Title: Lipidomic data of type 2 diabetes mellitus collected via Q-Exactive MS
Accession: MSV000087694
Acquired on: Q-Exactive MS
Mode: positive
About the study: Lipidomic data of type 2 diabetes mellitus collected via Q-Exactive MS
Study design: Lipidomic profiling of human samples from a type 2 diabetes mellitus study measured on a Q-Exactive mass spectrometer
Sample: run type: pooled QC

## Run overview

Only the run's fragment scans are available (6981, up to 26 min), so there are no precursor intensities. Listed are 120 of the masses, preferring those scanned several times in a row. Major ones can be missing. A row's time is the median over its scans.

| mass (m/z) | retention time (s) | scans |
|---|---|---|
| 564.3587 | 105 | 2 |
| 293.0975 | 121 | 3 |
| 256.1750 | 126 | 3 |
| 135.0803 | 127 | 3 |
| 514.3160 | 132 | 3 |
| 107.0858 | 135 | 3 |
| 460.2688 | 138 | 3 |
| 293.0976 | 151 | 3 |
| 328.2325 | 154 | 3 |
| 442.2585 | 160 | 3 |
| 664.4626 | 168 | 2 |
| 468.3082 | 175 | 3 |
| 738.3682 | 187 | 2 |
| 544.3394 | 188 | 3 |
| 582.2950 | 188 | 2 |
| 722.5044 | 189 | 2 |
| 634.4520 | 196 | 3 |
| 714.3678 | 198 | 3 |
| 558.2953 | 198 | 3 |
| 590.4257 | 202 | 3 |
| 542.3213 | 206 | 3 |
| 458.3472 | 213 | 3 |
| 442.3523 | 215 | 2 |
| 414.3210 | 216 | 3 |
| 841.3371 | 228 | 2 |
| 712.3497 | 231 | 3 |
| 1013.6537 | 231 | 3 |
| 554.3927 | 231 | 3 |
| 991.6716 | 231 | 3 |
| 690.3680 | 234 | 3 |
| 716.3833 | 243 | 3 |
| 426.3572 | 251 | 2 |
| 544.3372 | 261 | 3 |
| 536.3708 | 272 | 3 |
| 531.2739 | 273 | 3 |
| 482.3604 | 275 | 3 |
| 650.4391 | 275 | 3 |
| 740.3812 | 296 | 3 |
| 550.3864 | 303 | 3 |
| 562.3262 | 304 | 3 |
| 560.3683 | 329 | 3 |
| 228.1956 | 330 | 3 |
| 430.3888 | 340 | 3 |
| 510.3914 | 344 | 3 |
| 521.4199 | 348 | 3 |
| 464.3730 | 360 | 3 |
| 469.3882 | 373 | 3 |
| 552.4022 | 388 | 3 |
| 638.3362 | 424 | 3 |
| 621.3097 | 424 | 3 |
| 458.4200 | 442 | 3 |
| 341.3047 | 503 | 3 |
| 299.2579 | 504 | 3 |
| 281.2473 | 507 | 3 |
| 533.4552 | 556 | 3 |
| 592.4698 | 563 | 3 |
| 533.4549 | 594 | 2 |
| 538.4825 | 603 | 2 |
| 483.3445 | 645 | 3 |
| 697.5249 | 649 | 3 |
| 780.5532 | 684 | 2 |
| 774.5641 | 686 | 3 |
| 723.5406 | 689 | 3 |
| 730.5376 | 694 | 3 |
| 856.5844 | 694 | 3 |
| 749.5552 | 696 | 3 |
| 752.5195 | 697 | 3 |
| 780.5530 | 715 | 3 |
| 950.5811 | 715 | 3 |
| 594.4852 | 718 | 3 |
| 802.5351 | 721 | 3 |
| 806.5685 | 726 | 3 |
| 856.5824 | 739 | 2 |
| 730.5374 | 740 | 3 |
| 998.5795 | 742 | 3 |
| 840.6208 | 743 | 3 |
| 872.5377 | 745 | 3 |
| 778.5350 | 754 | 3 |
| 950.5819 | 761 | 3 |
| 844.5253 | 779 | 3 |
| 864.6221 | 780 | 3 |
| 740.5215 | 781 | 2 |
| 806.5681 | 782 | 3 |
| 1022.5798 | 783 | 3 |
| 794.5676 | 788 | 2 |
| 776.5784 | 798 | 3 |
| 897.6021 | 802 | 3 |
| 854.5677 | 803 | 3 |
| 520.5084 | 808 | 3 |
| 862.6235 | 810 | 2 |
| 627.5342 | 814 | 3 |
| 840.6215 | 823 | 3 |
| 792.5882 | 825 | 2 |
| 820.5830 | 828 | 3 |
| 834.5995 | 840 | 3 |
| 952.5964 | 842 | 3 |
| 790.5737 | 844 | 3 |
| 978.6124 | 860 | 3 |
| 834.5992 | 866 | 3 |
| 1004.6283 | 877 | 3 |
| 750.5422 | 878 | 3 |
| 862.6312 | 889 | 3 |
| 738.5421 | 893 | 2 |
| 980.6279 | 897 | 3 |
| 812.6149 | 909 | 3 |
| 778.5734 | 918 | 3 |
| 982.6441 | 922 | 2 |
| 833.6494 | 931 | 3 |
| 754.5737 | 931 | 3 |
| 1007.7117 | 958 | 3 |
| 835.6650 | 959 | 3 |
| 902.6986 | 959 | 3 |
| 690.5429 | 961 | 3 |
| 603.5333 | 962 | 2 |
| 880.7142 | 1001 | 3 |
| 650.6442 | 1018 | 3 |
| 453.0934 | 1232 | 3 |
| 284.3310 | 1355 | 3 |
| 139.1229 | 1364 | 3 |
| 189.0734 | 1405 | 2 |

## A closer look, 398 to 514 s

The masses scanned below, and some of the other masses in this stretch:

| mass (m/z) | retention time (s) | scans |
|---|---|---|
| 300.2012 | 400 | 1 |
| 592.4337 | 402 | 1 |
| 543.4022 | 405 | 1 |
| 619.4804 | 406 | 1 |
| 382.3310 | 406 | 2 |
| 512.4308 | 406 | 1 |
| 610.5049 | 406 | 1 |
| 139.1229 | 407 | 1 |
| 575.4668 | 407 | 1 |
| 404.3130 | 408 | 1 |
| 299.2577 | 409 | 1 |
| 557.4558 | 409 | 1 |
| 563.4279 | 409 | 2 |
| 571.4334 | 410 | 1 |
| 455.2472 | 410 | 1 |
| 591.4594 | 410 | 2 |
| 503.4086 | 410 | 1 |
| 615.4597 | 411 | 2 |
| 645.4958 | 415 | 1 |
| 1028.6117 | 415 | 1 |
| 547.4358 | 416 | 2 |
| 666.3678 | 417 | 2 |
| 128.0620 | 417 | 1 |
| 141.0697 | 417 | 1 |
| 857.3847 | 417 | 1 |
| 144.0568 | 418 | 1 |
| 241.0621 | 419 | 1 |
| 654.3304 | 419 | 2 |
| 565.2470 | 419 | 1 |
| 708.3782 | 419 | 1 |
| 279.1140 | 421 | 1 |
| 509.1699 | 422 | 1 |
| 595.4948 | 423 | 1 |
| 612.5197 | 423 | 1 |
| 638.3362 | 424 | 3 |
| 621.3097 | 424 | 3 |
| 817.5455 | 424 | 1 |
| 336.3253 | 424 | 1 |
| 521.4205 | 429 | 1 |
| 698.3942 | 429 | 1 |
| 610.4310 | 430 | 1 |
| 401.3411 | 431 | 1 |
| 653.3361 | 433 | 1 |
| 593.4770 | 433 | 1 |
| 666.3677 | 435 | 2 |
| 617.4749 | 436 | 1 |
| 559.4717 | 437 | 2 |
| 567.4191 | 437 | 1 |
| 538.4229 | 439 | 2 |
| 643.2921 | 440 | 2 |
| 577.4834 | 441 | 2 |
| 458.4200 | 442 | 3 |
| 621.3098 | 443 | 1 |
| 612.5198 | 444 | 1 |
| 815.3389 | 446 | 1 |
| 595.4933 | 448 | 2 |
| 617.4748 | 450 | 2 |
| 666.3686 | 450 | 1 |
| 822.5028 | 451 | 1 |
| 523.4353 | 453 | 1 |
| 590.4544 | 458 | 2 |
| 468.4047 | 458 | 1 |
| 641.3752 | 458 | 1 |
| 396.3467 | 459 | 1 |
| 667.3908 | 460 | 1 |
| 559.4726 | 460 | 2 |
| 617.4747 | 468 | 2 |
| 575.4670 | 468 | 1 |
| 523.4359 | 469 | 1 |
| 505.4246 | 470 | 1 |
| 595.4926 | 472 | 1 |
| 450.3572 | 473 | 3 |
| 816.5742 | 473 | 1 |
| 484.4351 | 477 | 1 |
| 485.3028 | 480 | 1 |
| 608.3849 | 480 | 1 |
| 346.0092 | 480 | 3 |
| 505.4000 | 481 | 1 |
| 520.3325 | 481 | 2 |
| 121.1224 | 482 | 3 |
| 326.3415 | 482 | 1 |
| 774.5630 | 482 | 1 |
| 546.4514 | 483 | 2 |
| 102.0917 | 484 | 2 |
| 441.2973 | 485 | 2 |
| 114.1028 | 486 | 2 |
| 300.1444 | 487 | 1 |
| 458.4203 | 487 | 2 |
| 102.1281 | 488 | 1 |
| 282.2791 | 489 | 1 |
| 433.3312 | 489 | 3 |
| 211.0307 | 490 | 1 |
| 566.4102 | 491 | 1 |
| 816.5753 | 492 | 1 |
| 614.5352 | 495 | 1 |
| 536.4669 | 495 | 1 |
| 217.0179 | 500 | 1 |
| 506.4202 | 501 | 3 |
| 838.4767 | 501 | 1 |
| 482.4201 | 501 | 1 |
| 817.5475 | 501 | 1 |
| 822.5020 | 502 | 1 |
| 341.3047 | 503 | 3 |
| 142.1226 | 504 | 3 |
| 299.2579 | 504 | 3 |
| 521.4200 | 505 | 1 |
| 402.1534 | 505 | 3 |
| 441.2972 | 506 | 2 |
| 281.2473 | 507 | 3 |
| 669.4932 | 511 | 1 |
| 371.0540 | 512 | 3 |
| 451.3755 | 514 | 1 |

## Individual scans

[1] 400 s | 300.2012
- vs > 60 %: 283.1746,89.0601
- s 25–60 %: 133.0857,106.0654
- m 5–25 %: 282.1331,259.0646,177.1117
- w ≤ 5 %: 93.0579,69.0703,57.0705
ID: The ion is C12H30NO7+. (p = 1.00).
Peak formulas, by exact mass: 89.0601 = C4H9O2+; 133.0857 = C6H13O3+

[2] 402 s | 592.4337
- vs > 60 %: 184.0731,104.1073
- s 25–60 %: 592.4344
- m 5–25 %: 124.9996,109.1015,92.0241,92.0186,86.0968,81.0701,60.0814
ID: [M+H]+ of LPC 23:1, C31H62NO7P (rule-based lipid annotation).
Peak formulas, by exact mass: 60.0814 = C3H10N+; 81.0701 = C6H9+; 86.0968 = C5H12N+; 104.1073 = C5H14NO+; 109.1015 = C8H13+; 124.9996 = C2H6O4P+; 184.0731 = C5H15NO4P+; 592.4344 = precursor

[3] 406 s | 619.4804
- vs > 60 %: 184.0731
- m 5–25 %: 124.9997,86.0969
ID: Level 3: SM 28:1;O2 | C33H67N2O6P | [M+H]+. Only the total of carbons and double bonds is known.
Peak formulas, by exact mass: 86.0969 = C5H12N+; 124.9997 = C2H6O4P+; 184.0731 = C5H15NO4P+

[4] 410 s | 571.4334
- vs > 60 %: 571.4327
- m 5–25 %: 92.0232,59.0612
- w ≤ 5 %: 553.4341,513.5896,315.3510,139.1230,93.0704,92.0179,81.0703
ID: Ion formula probably C34H60NaO5+. Another ion of the same compound would help confirm this.

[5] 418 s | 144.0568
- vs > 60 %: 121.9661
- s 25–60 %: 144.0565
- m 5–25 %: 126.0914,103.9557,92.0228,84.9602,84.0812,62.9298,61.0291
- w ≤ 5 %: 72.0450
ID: By mass alone: 84.0812 C5H10N+.

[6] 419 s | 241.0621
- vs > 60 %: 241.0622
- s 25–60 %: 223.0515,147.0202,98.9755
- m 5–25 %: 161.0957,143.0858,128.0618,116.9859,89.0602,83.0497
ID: Mass differences fit H2O to 223.0515, HPO3 to 161.0957, H3PO4 to 143.0858. By mass alone: 143.0858 C11H11+, 89.0602 C4H9O2+, 83.0497 C5H7O+.

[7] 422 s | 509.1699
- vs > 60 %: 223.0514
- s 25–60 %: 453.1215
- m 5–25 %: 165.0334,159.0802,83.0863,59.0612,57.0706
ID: The ion is best explained as C23H22FN8O5+.
Peak formulas, by exact mass: 57.0706 = C4H9+; 59.0612 = C2H7N2+; 83.0863 = C6H11+

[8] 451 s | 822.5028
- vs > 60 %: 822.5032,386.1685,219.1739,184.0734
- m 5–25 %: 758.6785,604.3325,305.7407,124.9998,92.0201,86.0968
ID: phosphatidylcholine; PC 40:12; C48H72NO8P; [M+H]+. Sum composition; the individual chains are not resolved.
Peak formulas, by exact mass: 86.0968 = C5H12N+; 124.9998 = C2H6O4P+; 184.0734 = C5H15NO4P+; 219.1739 = C15H23O+; 604.3325 = C37H49O5P+•; 822.5032 = precursor

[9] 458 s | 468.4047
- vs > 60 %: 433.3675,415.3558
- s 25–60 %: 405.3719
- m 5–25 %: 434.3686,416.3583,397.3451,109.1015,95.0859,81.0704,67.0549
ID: Ion formula probably C28H54NO4+. (p = 0.80).
Peak formulas, by exact mass: 67.0549 = C5H7+; 81.0704 = C6H9+; 95.0859 = C7H11+; 109.1015 = C8H13+; 433.3675 = C28H49O3+ (loss of H2O + NH3)

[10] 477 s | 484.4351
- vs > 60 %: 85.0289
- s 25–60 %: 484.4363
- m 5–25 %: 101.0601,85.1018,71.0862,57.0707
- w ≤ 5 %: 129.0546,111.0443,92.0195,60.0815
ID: The ion is C29H58NO4+. (p = 1.00).
Peak formulas, by exact mass: 57.0707 = C4H9+; 60.0815 = C3H10N+; 71.0862 = C5H11+; 85.0289 = C4H5O2+; 85.1018 = C6H13+; 101.0601 = C5H9O2+; 129.0546 = C6H9O3+; 484.4363 = precursor

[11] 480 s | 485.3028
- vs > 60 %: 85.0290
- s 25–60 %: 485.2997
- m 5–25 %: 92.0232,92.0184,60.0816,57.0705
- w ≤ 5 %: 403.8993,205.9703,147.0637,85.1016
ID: By mass alone: 85.0290 C4H5O2+, 57.0705 C4H9+.

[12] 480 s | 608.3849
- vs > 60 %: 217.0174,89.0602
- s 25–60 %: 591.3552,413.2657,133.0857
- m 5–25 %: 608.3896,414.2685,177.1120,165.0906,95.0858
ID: The ion is C26H58NO14+.

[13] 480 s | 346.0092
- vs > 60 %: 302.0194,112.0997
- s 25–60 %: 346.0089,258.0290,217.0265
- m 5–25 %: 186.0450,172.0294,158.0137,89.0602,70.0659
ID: Mass differences fit CO2 to 302.0194. By mass alone: 89.0602 C4H9O2+.

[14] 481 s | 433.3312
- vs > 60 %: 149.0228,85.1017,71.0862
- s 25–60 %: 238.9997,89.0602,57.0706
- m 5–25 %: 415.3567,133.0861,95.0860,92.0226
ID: C27H45O4+; most likely C27H44O4 as [M+H]+. No structure assigned. (p = 0.83).
Candidates for C27H44O4 [M+H]+, with the chance of each: 14% CC(C)CCCCCCCOC(=O)c1ccccc1C(=O)OCCCCCCC(C)C; 9% 2-O-decyl 1-O-nonyl benzene-1,2-dicarboxylate, CCCCCCCCCCOC(=O)c1ccccc1C(=O)OCCCCCCCCC; 77% something else
Peak formulas, by exact mass: 57.0706 = C4H9+; 71.0862 = C5H11+; 85.1017 = C6H13+; 95.0860 = C7H11+; 149.0228 = C8H5O3+

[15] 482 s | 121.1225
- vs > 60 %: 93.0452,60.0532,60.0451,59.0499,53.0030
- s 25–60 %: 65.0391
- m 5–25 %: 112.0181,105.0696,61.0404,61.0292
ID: Unassigned.

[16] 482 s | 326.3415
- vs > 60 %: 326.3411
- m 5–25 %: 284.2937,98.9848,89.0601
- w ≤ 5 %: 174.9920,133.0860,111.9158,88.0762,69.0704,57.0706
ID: The ion is C21H44NO+. A better scan would help confirm this.

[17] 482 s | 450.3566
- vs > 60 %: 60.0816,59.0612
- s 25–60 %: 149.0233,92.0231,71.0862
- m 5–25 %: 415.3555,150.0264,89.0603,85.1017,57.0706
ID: Ion formula probably C27H48NO4+. Another ion of the same compound would help confirm this. (p = 0.89).
Peak formulas, by exact mass: 57.0706 = C4H9+; 71.0862 = C5H11+; 85.1017 = C6H13+; 149.0233 = C8H5O3+

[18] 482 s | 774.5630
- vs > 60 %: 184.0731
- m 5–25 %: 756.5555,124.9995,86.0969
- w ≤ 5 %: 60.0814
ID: C42H81NO9P+; most likely C42H80NO9P as [M+H]+. No structure assigned. (p = 0.86).
Peak formulas, by exact mass: 86.0969 = C5H12N+; 124.9995 = C2H6O4P+; 184.0731 = C5H15NO4P+; 756.5555 = C42H79NO8P+ (loss of H2O)

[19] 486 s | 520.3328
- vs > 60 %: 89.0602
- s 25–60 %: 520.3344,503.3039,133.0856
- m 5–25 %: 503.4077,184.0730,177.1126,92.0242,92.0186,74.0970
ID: [M+NH4]+ of C22H46O12; a weak lead is undecaethylene glycol, OCCOCCOCCOCCOCCOCCOCCOCCOCCOCCOCCO or something close to it. (p = 0.70).
Candidates for C22H46O12 [M+NH4]+, with the chance of each: 36% undecaethylene glycol, OCCOCCOCCOCCOCCOCCOCCOCCOCCOCCOCCO; 64% something else
Peak formulas, by exact mass: 89.0602 = C4H9O2+; 133.0856 = C6H13O3+; 177.1126 = C8H17O4+; 520.3344 = precursor

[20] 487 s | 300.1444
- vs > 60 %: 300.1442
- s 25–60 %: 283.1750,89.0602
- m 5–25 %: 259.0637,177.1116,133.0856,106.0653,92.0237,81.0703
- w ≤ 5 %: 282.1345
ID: Mass differences fit H2O to 282.1345. By mass alone: 106.0653 C7H8N+, 89.0602 C4H9O2+, 81.0703 C6H9+.

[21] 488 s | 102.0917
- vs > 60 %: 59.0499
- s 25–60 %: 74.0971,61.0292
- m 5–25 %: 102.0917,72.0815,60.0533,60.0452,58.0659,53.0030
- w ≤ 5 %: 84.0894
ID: Ion formula probably C5H12NO+. (p = 0.90).
Peak formulas, by exact mass: 58.0659 = C3H8N+ (loss of C2H4O); 59.0499 = C3H7O+ (loss of C2H5N); 60.0452 = C2H6NO+ (loss of C3H6); 72.0815 = C4H10N+ (loss of CH2O); 74.0971 = C4H12N+ (loss of CO); 102.0917 = precursor

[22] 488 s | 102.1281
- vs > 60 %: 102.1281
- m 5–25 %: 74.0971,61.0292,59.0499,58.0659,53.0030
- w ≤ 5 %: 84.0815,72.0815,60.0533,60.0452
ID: Ion formula probably C6H16N+.

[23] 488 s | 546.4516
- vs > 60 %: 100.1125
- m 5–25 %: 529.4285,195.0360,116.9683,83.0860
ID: Ranked ion formulas (unconfirmed): C34H60NO4+, score 0.87. By mass alone: 100.1125 C6H14N+, 83.0860 C6H11+.

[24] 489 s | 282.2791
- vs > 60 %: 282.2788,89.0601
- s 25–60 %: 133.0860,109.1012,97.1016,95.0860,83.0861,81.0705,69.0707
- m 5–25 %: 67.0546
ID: The ion is C18H36NO+. (p = 1.00).
Peak formulas, by exact mass: 67.0546 = C5H7+; 69.0707 = C5H9+; 81.0705 = C6H9+; 83.0861 = C6H11+; 95.0860 = C7H11+; 97.1016 = C7H13+; 109.1012 = C8H13+; 282.2788 = precursor

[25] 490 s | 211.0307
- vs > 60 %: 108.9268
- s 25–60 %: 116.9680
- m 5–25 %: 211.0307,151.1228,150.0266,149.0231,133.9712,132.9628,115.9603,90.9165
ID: Reads as inorganic or metal-containing ion. (p = 0.80)

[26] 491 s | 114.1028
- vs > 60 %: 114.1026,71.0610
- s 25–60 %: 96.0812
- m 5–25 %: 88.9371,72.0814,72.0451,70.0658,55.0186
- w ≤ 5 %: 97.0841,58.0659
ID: C5H12N3+; most likely C5H11N3 as [M+H]+. No structure assigned. (p = 0.73).
Peak formulas, by exact mass: 58.0659 = C3H8N+ (loss of C2H4N2); 70.0658 = C4H8N+ (loss of CH4N2); 71.0610 = C3H7N2+ (loss of C2H5N); 72.0814 = C4H10N+ (loss of CH2N2); 114.1026 = precursor

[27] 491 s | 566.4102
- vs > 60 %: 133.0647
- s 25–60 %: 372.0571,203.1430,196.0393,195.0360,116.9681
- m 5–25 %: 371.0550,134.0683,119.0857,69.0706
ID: By mass alone: 133.0647 C9H9O+, 119.0857 C9H11+.

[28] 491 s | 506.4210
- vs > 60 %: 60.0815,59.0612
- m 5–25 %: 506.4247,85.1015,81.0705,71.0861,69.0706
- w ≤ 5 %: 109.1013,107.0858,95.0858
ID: By mass alone: 85.1015 C6H13+, 81.0705 C6H9+, 71.0861 C5H11+, 69.0706 C5H9+.

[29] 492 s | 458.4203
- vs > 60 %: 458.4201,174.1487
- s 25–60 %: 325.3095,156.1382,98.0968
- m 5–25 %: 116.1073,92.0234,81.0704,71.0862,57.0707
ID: C27H56NO4+; most likely C27H55NO4 as [M+H]+. No structure assigned. (p = 0.90). Likely class: Fatty Acyls.
Candidates for C27H55NO4 [M+H]+, with the chance of each: 10% CCCCCCCCCCCCCCCCCC(=O)OC(C)CN(CC(C)O)CC(C)O (in silico); 90% something else
Peak formulas, by exact mass: 57.0707 = C4H9+; 71.0862 = C5H11+; 81.0704 = C6H9+; 98.0968 = C6H12N+; 116.1073 = C6H14NO+; 156.1382 = C9H18NO+; 174.1487 = C9H20NO2+; 458.4201 = precursor

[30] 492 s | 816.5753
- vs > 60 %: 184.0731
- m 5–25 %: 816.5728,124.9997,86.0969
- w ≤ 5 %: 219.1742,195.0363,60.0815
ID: Ion formula probably C44H83NO10P+. (p = 0.81). Likely class: Glycerophospholipids.
Peak formulas, by exact mass: 86.0969 = C5H12N+; 124.9997 = C2H6O4P+; 184.0731 = C5H15NO4P+; 816.5728 = precursor

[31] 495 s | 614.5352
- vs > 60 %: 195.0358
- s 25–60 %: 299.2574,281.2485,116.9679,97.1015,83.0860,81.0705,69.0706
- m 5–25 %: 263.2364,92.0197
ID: Ion formula probably C36H72NO6+. (p = 0.68).
Peak formulas, by exact mass: 69.0706 = C5H9+; 81.0705 = C6H9+; 83.0860 = C6H11+; 97.1015 = C7H13+; 281.2485 = C18H33O2+

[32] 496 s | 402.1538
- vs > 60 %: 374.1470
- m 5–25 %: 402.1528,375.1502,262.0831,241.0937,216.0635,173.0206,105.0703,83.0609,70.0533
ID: By mass alone: 105.0703 C8H9+, 83.0609 C4H7N2+.

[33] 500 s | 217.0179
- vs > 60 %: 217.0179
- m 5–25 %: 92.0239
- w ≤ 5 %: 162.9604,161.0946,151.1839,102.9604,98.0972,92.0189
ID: Reads as inorganic or metal-containing ion. A better scan would help confirm this. (p = 0.78)

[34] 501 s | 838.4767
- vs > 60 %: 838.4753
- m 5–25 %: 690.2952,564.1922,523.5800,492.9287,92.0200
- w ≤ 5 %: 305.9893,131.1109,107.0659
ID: Ion formula probably C48H69KN3O7+. Another ion of the same compound would help confirm this.

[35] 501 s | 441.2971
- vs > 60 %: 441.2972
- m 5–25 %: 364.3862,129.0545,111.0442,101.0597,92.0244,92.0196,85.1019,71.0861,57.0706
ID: Ion formula probably C26H42NaO4+. A better scan would help confirm this. (p = 0.69).
Candidates for C26H42O4 [M+Na]+, with the chance of each: 8% Diisononyl phthalate, CC(C)CCCCCCOC(=O)c1ccccc1C(=O)OCCCCCCC(C)C; 3% bis(2-ethylheptyl) benzene-1,2-dicarboxylate, CCCCCC(CC)COC(=O)c1ccccc1C(=O)OCC(CC)CCCCC; 89% something else
Peak formulas, by exact mass: 57.0706 = C4H9+; 71.0861 = C5H11+; 85.1019 = C6H13+; 101.0597 = C5H9O2+; 111.0442 = C6H7O2+; 129.0545 = C6H9O3+; 441.2972 = precursor

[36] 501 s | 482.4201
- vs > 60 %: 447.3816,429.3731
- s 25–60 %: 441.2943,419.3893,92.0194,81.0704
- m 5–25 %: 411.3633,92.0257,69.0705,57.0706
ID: C29H56NO4+; most likely C29H52O4 as [M+NH4]+. No structure assigned. (p = 0.96).
Peak formulas, by exact mass: 57.0706 = C4H9+; 69.0705 = C5H9+; 81.0704 = C6H9+; 92.0257 = C6H4O+•; 411.3633 = C29H47O+; 419.3893 = C28H51O2+ (loss of CH5NO2); 429.3731 = C29H49O2+ (loss of 2 H2O + NH3)

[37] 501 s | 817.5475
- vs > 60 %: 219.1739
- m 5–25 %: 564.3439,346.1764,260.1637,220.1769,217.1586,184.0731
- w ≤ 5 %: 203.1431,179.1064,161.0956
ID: C48H73N4O7+; most likely C48H69N3O7 as [M+NH4]+. No structure assigned. (p = 0.77). Likely class: Benzene and substituted derivatives.
Candidates for C48H69N3O7 [M+NH4]+, with the chance of each: 6% CC(C)(C)c1cc(Cn2c(=O)n(Cc3cc(C(C)(C)C)c(O)c(C(C)(C)C)c3)c(=O)n(Cc3cc(C(C)(C)C)c(O)c(C(C)(C)CO)c3)c2=O)cc(C(C)(C)C)c1O (in silico); 6% CC(C)(C)c1cc(Cn2c(=O)n(Cc3cc(C(C)(C)C)c(O)c(C(C)(C)C)c3)c(=O)n(C(O)c3cc(C(C)(C)C)c(O)c(C(C)(C)C)c3)c2=O)cc(C(C)(C)C)c1O (in silico); 88% something else
Peak formulas, by exact mass: 161.0956 = C11H13O+; 203.1431 = C14H19O+; 217.1586 = C15H21O+; 346.1764 = C18H24N3O4+; 564.3439 = C33H46N3O5+

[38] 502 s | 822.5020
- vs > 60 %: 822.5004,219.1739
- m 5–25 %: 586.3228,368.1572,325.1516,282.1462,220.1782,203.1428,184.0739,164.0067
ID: Elutes with scan 37, and together they fit one molecule, C48H69N3O7, as [M+NH4]+ there and [M+Na]+ here. The ion is then C48H69N3NaO7+.
Peak formulas, by exact mass: 164.0067 = C4H3N3NaO3+; 203.1428 = C14H19O+; 822.5004 = precursor

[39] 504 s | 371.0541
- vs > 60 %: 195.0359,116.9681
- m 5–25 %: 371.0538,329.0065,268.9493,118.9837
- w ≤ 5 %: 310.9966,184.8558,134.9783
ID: Reads as metal adduct ion. (p = 0.78)

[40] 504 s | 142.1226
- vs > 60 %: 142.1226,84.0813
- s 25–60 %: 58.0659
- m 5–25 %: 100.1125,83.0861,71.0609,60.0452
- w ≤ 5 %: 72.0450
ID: C8H16NO+; most likely C8H15NO as [M+H]+. No structure assigned. (p = 0.72).
Peak formulas, by exact mass: 58.0659 = C3H8N+ (loss of C5H8O); 60.0452 = C2H6NO+ (loss of C6H10); 72.0450 = C3H6NO+ (loss of C5H10); 83.0861 = C6H11+ (loss of C2H5NO); 84.0813 = C5H10N+ (loss of C3H6O); 100.1125 = C6H14N+ (loss of C2H2O); 142.1226 = precursor

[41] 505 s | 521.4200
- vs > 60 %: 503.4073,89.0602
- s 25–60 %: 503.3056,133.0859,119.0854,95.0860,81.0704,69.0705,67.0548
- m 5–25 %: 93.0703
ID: Ion formula probably C32H57O5+. This spectrum alone may not be enough to confirm it. (p = 0.52).
Peak formulas, by exact mass: 67.0548 = C5H7+; 69.0705 = C5H9+; 81.0704 = C6H9+; 93.0703 = C7H9+; 95.0860 = C7H11+; 119.0854 = C9H11+

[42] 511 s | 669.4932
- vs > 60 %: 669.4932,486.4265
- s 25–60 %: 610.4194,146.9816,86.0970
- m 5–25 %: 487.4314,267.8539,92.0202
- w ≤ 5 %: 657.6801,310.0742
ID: Ion formula probably C35H71N2NaO6P+.

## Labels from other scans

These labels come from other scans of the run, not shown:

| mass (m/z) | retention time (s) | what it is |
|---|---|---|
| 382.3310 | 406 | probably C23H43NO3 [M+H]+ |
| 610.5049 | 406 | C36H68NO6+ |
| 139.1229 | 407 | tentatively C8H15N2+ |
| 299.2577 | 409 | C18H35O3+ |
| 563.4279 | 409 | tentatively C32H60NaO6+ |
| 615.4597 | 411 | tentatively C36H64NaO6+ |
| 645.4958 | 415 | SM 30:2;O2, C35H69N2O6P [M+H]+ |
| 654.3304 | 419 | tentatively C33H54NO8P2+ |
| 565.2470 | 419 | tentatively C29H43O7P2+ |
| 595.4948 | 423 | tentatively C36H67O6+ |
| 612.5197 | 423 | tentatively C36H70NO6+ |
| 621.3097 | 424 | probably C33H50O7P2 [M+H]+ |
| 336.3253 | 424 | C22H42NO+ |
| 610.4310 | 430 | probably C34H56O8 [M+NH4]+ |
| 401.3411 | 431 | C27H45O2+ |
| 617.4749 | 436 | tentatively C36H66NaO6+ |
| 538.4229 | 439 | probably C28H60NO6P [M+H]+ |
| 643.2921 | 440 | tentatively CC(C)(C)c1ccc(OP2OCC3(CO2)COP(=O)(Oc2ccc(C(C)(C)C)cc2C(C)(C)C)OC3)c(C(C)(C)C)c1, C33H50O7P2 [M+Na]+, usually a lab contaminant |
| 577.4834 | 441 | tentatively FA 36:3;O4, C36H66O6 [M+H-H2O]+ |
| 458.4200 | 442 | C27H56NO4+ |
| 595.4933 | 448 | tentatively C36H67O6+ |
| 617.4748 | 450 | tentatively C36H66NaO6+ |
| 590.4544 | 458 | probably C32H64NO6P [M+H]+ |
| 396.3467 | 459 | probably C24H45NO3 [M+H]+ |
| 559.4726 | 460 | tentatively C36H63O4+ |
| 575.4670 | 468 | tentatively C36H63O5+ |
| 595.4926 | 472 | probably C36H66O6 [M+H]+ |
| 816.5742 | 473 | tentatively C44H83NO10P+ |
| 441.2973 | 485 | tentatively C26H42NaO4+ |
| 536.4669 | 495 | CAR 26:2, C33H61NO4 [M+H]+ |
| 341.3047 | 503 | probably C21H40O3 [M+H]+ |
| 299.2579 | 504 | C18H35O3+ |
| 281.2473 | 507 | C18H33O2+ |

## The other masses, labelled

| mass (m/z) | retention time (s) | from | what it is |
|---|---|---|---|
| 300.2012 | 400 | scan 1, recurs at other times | C12H30NO7+ (perhaps background, or a peak's tail) |
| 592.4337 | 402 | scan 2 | LPC 23:1, C31H62NO7P [M+H]+ |
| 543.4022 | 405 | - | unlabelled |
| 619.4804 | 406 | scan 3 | SM 28:1;O2, C33H67N2O6P [M+H]+ |
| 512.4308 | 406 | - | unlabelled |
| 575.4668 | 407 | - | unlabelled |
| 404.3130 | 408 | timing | probably [M+Na]+ of the molecule that gives 382.3310 (C23H43NO3) |
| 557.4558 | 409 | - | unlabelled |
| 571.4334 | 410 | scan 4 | tentatively C34H60NaO5+ |
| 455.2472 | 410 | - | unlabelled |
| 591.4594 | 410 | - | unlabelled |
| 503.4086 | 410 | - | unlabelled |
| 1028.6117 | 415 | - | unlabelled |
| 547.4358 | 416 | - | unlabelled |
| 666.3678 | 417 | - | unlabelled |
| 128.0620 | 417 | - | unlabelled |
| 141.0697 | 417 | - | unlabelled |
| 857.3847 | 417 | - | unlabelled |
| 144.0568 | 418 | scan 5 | unlabelled |
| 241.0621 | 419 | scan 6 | unlabelled |
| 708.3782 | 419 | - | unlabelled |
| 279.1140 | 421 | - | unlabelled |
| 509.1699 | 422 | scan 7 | C23H22FN8O5+ |
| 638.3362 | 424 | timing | probably [M+NH4]+ of the molecule that gives 621.3097 (C33H50O7P2) |
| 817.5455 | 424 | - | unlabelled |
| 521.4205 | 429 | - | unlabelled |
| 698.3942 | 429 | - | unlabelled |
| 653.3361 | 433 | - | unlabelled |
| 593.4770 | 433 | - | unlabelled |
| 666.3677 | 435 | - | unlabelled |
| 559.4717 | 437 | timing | probably [M+H-2H2O]+ of the molecule that gives 577.4834 (tentatively FA 36:3;O4) |
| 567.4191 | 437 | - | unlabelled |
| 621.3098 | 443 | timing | probably [M+H]+ of the molecule that gives 643.2921 (C33H50O7P2), usually a lab contaminant |
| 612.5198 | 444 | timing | probably [M+NH4]+ of the molecule that gives 577.4834 (tentatively FA 36:3;O4) |
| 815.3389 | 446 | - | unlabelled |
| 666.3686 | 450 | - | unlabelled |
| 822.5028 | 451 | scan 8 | PC 40:12, C48H72NO8P [M+H]+ |
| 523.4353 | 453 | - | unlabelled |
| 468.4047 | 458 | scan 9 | tentatively C28H54NO4+ |
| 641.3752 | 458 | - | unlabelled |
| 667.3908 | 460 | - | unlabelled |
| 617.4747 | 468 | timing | probably [M+Na]+ of the molecule that gives 595.4926 (C36H66O6) |
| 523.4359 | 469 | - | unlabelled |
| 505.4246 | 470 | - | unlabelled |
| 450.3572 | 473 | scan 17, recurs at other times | tentatively C27H48NO4+ (perhaps background, or a peak's tail) |
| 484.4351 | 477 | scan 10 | C29H58NO4+ |
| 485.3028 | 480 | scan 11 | unlabelled |
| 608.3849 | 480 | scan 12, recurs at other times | probably C26H58NO14+ (perhaps background, or a peak's tail) |
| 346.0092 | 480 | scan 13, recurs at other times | unlabelled (perhaps background, or a peak's tail) |
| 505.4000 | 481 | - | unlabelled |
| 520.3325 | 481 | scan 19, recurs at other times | tentatively undecaethylene glycol or an isomer, C22H46O12 [M+NH4]+, usually a lab contaminant (perhaps background, or a peak's tail) |
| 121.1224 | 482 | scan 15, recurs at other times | unlabelled (perhaps background, or a peak's tail) |
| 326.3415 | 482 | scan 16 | probably C21H44NO+ |
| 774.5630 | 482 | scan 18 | probably C42H80NO9P [M+H]+ |
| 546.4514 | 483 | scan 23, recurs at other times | unlabelled (perhaps background, or a peak's tail) |
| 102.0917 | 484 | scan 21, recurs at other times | tentatively C5H12NO+ (perhaps background, or a peak's tail) |
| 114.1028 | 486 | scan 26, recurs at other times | probably C5H11N3 [M+H]+ (perhaps background, or a peak's tail) |
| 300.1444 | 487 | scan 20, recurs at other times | unlabelled (perhaps background, or a peak's tail) |
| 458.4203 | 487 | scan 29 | probably C27H55NO4 [M+H]+ |
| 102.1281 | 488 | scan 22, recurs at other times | tentatively C6H16N+ (perhaps background, or a peak's tail) |
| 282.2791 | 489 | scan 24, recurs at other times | C18H36NO+ (perhaps background, or a peak's tail) |
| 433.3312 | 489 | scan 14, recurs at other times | probably C27H44O4 [M+H]+ (perhaps background, or a peak's tail) |
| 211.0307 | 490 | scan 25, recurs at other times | probably an inorganic or metal-containing ion (perhaps background, or a peak's tail) |
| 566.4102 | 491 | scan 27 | unlabelled |
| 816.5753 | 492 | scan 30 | tentatively C44H83NO10P+ |
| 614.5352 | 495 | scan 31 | tentatively C36H72NO6+ |
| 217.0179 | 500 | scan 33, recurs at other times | probably an inorganic or metal-containing ion (perhaps background, or a peak's tail) |
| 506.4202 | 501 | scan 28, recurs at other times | unlabelled (perhaps background, or a peak's tail) |
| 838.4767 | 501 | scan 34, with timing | probably [M+K]+ of the molecule that gives 817.5475 (C48H69N3O7) |
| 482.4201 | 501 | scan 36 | probably C29H52O4 [M+NH4]+ |
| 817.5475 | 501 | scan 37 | probably C48H69N3O7 [M+NH4]+ |
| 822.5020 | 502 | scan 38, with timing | probably [M+Na]+ of the molecule that gives 817.5475 (C48H69N3O7) |
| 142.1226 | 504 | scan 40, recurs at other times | probably C8H15NO [M+H]+ (perhaps background, or a peak's tail) |
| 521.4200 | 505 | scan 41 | tentatively C32H57O5+ |
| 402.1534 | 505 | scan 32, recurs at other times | unlabelled (perhaps background, or a peak's tail) |
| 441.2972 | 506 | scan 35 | tentatively C26H42NaO4+ |
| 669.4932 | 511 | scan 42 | tentatively C35H71N2NaO6P+ |
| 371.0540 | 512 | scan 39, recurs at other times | probably a metal adduct ion (perhaps background, or a peak's tail) |
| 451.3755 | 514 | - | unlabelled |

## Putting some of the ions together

- At 406 s, 2 masses probably come from one molecule, C23H43NO3: 382.3310 [M+H]+ and 404.3130 [M+Na]+.
- At 424 s, 2 masses probably come from one molecule, C33H50O7P2: 621.3097 [M+H]+ and 638.3362 [M+NH4]+.
- At 440 s, 2 masses probably come from one molecule, tentatively CC(C)(C)c1ccc(OP2OCC3(CO2)COP(=O)(Oc2ccc(C(C)(C)C)cc2C(C)(C)C)OC3)c(C(C)(C)C)c1 (C33H50O7P2), usually a lab contaminant: 643.2921 [M+Na]+ and 621.3098 [M+H]+.
- At 441 s, 3 masses probably come from one molecule, tentatively FA 36:3;O4 (C36H66O6): 577.4834 [M+H-H2O]+, 612.5198 [M+NH4]+ and 559.4717 [M+H-2H2O]+.
- At 472 s, 2 masses probably come from one molecule, C36H66O6: 595.4926 [M+H]+ and 617.4747 [M+Na]+.
- At 501 s, 3 masses probably come from one molecule, C48H69N3O7: 817.5475 [M+NH4]+, 822.5020 [M+Na]+ and 838.4767 [M+K]+.